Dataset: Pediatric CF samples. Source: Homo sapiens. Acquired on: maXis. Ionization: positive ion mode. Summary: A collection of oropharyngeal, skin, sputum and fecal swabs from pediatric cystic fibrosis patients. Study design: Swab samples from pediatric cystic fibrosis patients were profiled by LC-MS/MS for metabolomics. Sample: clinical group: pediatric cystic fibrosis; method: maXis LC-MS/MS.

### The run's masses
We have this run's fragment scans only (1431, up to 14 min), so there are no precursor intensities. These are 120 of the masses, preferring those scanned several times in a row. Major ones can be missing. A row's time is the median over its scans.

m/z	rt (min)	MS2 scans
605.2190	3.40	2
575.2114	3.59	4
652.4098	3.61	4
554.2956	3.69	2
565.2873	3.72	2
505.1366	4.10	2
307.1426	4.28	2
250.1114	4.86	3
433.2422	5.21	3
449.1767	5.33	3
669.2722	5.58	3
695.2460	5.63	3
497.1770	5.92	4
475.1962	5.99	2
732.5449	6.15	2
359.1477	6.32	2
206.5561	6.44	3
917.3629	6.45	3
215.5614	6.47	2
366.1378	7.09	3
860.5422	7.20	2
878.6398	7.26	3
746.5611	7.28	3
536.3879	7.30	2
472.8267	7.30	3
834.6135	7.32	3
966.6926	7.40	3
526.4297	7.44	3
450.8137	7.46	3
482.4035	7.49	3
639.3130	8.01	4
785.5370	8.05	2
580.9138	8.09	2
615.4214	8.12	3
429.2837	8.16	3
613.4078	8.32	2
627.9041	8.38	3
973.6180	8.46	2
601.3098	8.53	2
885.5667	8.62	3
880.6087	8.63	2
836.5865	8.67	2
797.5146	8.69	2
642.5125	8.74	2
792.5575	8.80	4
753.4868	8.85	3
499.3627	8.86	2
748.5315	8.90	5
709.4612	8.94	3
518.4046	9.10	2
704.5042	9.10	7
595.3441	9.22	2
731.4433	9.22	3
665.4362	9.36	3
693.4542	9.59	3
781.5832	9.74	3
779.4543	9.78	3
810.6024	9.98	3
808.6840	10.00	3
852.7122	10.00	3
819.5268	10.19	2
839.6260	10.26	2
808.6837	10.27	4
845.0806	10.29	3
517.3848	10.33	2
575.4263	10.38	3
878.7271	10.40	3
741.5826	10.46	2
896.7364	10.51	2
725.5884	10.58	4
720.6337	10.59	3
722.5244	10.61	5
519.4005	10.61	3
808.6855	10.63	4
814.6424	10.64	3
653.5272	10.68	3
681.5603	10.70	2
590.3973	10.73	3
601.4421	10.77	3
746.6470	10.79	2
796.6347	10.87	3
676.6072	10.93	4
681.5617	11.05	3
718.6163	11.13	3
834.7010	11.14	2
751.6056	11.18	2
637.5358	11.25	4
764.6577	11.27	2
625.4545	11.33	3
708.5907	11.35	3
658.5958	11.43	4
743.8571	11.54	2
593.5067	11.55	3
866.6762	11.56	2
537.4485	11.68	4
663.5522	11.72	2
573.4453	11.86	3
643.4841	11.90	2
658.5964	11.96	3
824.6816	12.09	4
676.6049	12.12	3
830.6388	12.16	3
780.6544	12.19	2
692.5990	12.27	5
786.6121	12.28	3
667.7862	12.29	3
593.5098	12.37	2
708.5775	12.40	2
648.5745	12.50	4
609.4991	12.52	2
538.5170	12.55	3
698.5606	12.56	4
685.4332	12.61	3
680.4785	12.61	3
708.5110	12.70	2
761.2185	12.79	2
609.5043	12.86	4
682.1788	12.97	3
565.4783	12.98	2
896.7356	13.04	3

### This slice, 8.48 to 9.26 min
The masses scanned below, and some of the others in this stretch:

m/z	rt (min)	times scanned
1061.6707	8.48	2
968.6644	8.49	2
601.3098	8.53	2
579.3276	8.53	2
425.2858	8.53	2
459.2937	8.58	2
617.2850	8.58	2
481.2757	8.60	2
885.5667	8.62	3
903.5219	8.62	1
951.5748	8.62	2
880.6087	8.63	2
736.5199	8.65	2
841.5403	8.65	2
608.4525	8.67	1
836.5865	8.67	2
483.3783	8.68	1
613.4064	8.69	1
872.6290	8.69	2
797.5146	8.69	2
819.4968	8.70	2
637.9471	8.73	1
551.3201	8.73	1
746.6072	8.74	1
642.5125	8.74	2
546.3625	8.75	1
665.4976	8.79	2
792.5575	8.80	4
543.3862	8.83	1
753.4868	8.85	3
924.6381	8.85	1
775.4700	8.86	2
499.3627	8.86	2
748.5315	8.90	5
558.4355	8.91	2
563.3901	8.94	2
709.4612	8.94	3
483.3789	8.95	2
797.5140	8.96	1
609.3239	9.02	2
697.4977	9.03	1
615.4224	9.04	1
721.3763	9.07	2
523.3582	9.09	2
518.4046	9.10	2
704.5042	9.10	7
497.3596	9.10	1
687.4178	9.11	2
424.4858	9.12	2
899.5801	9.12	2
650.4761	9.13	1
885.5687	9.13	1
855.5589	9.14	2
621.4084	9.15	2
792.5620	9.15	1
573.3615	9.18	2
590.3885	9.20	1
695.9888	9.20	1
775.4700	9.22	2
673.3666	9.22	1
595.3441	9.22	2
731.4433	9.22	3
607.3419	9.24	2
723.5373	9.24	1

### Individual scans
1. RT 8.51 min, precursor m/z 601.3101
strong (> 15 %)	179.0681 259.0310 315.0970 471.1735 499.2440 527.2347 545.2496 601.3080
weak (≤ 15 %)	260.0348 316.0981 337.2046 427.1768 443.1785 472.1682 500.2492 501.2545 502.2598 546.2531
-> Neutral losses: C4H8 to 545.2496. Assigned ions: 545.2496 C24H43NaO10P+, 527.2347 C24H41NaO9P+, 471.1735 C20H33NaO9P+, 179.0681 C8H12NaO3+. Ion C28H51NaO10P+, likely [M+Na]+ of C28H51O10P; structure open.

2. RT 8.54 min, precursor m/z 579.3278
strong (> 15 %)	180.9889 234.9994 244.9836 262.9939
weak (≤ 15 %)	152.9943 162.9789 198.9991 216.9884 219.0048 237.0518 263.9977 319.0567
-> Comes out with scan 1, and together they fit one molecule, C28H51O10P, as [M+Na]+ there and [M+H]+ here. So this ion is probably C28H52O10P+.

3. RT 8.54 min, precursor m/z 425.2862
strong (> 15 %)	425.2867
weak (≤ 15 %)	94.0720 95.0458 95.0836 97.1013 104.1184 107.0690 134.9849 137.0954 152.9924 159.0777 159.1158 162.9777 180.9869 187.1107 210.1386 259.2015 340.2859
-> Ion formula probably C22H42NaO6+. A better scan would help confirm this.

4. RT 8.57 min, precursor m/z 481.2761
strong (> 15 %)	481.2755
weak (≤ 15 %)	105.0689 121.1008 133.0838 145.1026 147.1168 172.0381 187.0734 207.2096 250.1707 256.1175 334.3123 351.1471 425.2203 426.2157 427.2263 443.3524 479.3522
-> The ion is C24H42NaO8+. Another ion of the same compound would help confirm this.

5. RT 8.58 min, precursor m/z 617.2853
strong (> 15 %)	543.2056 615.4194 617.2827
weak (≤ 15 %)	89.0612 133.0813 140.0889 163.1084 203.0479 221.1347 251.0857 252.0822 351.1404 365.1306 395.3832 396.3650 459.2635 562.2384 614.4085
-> Appears at about the same time as scan 1, and the two masses fit one molecule, C28H51O10P, as [M+Na]+ there and [M+K]+ here. From this scan alone: No annotation.

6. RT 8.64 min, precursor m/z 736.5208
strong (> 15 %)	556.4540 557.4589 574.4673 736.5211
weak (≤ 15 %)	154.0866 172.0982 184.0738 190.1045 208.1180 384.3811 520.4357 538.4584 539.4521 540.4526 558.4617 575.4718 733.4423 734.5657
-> Neutral losses: C6H10O5 to 574.4673. Peaks explained: 574.4673 C32H64NO7+, 556.4540 C32H62NO6+, 538.4584 C36H60NO2+, 384.3811 C24H50NO2+, 208.1180 C8H18NO5+, 154.0866 C8H12NO2+. Ion C38H74NO12+, likely [M+H]+ of C38H73NO12; structure open.
Candidates for C38H73NO12 [M+H]+, with the chance of each: CCCCCCCCCCCCCCCCCCCCCCC(O)C(=O)NC(COC1OC(CO)C(O)C(O)C1O)C(O)C(O)CCCC(=O)O (in silico) 0.13 | something else 0.87

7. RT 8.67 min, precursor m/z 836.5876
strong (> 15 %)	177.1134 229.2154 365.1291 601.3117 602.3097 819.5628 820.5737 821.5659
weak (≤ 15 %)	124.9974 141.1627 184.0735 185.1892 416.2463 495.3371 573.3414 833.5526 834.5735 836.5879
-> Neutral losses: NH3 to 819.5628. By mass alone: 141.1627 C10H21+.

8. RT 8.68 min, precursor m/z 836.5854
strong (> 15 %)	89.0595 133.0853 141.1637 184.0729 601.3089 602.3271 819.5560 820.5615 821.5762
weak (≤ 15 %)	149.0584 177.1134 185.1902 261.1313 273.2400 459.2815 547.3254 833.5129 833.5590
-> By mass alone: 141.1637 C10H21+, 89.0595 C4H9O2+. Often a marker: 89.0595 (polyethylene glycol unit); isomers are possible.

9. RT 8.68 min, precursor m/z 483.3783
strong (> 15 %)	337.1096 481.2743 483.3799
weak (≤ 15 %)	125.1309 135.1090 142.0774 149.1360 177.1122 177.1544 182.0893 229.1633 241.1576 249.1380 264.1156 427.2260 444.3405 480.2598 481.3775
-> Not annotated.

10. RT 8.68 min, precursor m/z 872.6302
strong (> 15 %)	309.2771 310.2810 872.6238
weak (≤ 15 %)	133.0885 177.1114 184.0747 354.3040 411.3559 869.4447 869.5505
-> Ion C44H90NO15+, likely [M+NH4]+ of C44H86O15; structure open. A better scan would help confirm this.
Candidates for C44H86O15 [M+NH4]+, with the chance of each: CCCCCCCCC=CCCCCCCCC(=O)OCCOCCOCCOCCOCCOCCOCCOCCOCCOCCOCCOCCOCCO (in silico) 0.14 | something else 0.86

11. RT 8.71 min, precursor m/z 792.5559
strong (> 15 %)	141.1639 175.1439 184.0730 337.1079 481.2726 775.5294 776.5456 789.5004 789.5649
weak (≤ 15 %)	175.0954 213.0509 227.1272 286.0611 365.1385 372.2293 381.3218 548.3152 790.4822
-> Assigned ions: 365.1385 C22H21O5+, 227.1272 C12H19O4+, 184.0730 C5H15NO4P+, 141.1639 C10H21+. Formula only (level 4): ion C45H79NO8P+; adduct uncertain.

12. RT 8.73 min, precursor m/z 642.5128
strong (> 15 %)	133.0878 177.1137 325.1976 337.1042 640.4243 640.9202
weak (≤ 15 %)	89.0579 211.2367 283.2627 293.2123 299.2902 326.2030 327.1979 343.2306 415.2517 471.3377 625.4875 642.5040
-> Neutral losses: NH3 to 625.4875. Assigned ions: 625.4875 C33H69O10+, 415.2517 C18H39O10+, 283.2627 C18H35O2+. Ion formula probably C33H72NO10+.

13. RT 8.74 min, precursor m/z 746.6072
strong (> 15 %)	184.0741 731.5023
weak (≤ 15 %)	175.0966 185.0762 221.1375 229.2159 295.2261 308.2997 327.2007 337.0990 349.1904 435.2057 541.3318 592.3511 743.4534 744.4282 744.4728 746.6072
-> ether phosphatidylcholine; PC O-34:1; C42H84NO7P; [M+H]+.

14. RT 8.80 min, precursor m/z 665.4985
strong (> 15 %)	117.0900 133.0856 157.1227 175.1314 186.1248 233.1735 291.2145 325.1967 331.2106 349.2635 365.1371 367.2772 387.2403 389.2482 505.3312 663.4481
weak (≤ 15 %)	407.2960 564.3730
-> By mass alone: 157.1227 C9H17O2+, 133.0856 C6H13O3+. Often a marker: 133.0856 (polyethylene glycol unit); isomers are possible.

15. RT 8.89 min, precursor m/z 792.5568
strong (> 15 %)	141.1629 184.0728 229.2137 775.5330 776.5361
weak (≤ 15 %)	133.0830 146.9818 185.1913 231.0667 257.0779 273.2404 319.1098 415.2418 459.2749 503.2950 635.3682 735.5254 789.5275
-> Neutral losses: NH3 to 775.5330. By mass alone: 141.1629 C10H21+.

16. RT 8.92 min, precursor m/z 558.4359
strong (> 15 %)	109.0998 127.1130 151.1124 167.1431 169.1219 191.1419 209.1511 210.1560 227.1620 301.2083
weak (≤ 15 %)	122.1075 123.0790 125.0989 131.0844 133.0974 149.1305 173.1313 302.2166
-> Ion formula probably C31H60NO7+. A better scan would help confirm this.

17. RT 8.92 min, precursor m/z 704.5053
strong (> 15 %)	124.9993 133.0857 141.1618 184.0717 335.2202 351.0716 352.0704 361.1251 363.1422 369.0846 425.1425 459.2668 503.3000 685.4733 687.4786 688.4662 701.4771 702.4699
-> Neutral losses: NH3 to 687.4786. By mass alone: 133.0857 C6H13O3+. Often a marker: 133.0857 (polyethylene glycol unit); isomers are possible.

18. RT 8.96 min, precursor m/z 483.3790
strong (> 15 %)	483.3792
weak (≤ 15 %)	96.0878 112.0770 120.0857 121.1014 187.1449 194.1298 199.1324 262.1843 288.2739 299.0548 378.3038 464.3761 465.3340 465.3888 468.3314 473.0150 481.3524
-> Ion formula probably C30H52NaO3+. A better scan would help confirm this.

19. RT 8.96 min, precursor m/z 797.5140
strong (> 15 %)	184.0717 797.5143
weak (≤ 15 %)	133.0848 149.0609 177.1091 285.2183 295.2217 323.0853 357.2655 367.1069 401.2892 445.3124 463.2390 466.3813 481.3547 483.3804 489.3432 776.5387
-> No confident match or formula.

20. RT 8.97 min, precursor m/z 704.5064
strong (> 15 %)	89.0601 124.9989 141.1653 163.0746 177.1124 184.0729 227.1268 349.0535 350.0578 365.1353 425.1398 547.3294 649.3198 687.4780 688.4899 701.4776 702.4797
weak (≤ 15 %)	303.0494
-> Neutral losses: NH3 to 687.4780. By mass alone: 89.0601 C4H9O2+. Often a marker: 89.0601 (polyethylene glycol unit); isomers are possible. Ranked ion formulas (unconfirmed): C39H71NNaO8+ 0.09.

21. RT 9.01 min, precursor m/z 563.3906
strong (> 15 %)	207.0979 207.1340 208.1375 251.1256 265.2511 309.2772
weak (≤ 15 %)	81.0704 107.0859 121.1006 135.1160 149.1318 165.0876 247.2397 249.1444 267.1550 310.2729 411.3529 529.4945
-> By mass alone: 149.1318 C11H17+, 135.1160 C10H15+, 121.1006 C9H13+, 107.0859 C8H11+, 81.0704 C6H9+.

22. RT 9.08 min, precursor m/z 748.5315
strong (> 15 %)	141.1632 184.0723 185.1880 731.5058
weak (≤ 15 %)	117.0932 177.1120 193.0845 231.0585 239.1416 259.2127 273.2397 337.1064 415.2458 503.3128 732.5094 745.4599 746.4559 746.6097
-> Neutral losses: NH3 to 731.5058. By mass alone: 141.1632 C10H21+.

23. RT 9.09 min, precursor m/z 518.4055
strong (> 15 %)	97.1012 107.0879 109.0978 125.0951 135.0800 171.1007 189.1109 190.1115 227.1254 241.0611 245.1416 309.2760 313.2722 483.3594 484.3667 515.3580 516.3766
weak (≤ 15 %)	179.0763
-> The ion is C28H56NO7+. A better scan would help confirm this.

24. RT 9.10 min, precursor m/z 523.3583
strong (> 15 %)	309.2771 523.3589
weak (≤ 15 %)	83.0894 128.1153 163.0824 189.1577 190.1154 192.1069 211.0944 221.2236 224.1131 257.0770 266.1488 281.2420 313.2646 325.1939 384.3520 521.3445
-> Ion formula probably C30H51O7+. A better scan would help confirm this.

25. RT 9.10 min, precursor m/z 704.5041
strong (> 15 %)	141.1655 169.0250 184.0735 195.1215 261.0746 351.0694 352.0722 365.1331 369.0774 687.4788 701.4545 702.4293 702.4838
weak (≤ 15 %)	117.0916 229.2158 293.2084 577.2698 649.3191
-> Neutral losses: NH3 to 687.4788. Ranked ion formulas (unconfirmed): C39H71NNaO8+ 0.17.

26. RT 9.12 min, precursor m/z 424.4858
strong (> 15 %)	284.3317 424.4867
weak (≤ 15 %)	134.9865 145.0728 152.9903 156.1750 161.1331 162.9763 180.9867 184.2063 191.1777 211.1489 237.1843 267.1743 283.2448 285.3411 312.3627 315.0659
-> Peaks explained: 312.3627 C21H46N+, 284.3317 C19H42N+. The ion is C29H62N+.

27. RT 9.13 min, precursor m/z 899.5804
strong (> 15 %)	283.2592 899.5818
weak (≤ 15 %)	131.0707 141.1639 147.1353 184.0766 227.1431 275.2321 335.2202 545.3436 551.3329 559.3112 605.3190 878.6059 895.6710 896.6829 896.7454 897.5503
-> By mass alone: 141.1639 C10H21+, 131.0707 C6H11O3+.

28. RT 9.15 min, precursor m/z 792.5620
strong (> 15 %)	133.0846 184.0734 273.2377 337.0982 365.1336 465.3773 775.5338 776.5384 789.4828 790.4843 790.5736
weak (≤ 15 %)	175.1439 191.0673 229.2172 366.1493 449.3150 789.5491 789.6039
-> Neutral losses: NH3 to 775.5338.

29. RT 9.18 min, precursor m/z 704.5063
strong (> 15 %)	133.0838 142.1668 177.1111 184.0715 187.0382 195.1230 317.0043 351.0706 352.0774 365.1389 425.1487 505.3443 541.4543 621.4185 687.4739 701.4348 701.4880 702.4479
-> Unknown.

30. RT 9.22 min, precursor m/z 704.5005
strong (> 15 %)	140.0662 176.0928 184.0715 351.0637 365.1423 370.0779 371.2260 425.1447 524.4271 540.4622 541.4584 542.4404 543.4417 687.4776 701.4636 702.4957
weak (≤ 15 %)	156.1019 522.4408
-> By mass alone: 156.1019 C8H14NO2+. Ranked ion formulas (unconfirmed): C40H70N3O5S+ 0.13.

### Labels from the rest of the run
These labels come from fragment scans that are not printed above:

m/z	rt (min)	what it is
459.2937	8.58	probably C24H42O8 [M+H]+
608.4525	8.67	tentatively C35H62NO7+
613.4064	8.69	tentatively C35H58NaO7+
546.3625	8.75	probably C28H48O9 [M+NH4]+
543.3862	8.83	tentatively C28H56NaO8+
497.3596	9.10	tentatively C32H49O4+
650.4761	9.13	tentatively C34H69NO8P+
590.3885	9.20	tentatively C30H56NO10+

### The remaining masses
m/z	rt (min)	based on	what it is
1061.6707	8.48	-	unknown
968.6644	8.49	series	probably a PEG-type polymer or detergent, one of a series with steps of C2H4O
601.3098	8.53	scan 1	probably C28H51O10P [M+Na]+
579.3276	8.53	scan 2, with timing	probably [M+H]+ of the molecule that gives 601.3098 (C28H51O10P)
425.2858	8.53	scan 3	tentatively C22H42NaO6+
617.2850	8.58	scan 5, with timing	probably [M+K]+ of the molecule that gives 601.3098 (C28H51O10P)
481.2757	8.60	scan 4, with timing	probably [M+Na]+ of the molecule that gives 459.2937 (C24H42O8)
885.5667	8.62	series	probably a PEG-type polymer or detergent, one of a series with steps of C2H4O
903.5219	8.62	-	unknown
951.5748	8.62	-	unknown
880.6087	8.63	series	probably a PEG-type polymer or detergent, one of a series with steps of C2H4O
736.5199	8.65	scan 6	probably C38H73NO12 [M+H]+
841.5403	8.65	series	probably a PEG-type polymer or detergent, one of a series with steps of C2H4O
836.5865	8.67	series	probably a PEG-type polymer or detergent, one of a series with steps of C2H4O
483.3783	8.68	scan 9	unknown
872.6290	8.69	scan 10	probably C44H86O15 [M+NH4]+
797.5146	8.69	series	probably a PEG-type polymer or detergent, one of a series with steps of C2H4O
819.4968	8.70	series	probably a PEG-type polymer or detergent, one of a series with steps of C2H4O
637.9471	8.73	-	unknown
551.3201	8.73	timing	probably [M+Na]+ of the molecule that gives 546.3625 (C28H48O9)
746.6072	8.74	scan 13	PC O-34:1, C42H84NO7P [M+H]+
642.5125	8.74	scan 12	tentatively C33H72NO10+
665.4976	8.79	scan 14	unknown
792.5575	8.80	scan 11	C45H79NO8P+, in a PEG-type series, so probably a contaminant
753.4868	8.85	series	probably a PEG-type polymer or detergent, one of a series with steps of C2H4O
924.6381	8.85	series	probably a PEG-type polymer or detergent, one of a series with steps of C2H4O
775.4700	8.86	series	probably a PEG-type polymer or detergent, one of a series with steps of C2H4O
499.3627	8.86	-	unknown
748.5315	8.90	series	probably a PEG-type polymer or detergent, one of a series with steps of C2H4O
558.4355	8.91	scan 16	tentatively C31H60NO7+
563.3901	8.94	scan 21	unknown
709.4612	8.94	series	probably a PEG-type polymer or detergent, one of a series with steps of C2H4O
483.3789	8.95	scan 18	tentatively C30H52NaO3+
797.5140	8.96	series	probably a PEG-type polymer or detergent, one of a series with steps of C2H4O
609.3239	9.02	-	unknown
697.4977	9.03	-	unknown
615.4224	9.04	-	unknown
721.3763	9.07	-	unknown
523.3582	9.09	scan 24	tentatively C30H51O7+
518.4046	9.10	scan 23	probably C28H56NO7+
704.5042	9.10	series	probably a PEG-type polymer or detergent, one of a series with steps of C2H4O
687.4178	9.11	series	probably a PEG-type polymer or detergent, one of a series with steps of C2H4O
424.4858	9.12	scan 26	probably C29H62N+
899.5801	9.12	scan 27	unknown
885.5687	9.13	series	probably a PEG-type polymer or detergent, one of a series with steps of C2H4O
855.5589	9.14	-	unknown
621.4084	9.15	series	probably a PEG-type polymer or detergent, one of a series with steps of C2H4O
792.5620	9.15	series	probably a PEG-type polymer or detergent, one of a series with steps of C2H4O
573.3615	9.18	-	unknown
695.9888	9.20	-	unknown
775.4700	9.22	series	probably a PEG-type polymer or detergent, one of a series with steps of C2H4O
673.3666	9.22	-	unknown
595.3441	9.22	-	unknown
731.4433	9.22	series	probably a PEG-type polymer or detergent, one of a series with steps of C2H4O
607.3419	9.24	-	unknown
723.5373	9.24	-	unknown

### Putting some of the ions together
- At 8.53 min, 3 masses probably come from one molecule, C28H51O10P: 601.3098 [M+Na]+, 579.3276 [M+H]+ and 617.2850 [M+K]+.
- At 8.58 min, 2 masses probably come from one molecule, C24H42O8: 459.2937 [M+H]+ and 481.2757 [M+Na]+.
- At 8.75 min, 2 masses probably come from one molecule, C28H48O9: 546.3625 [M+NH4]+ and 551.3201 [M+Na]+.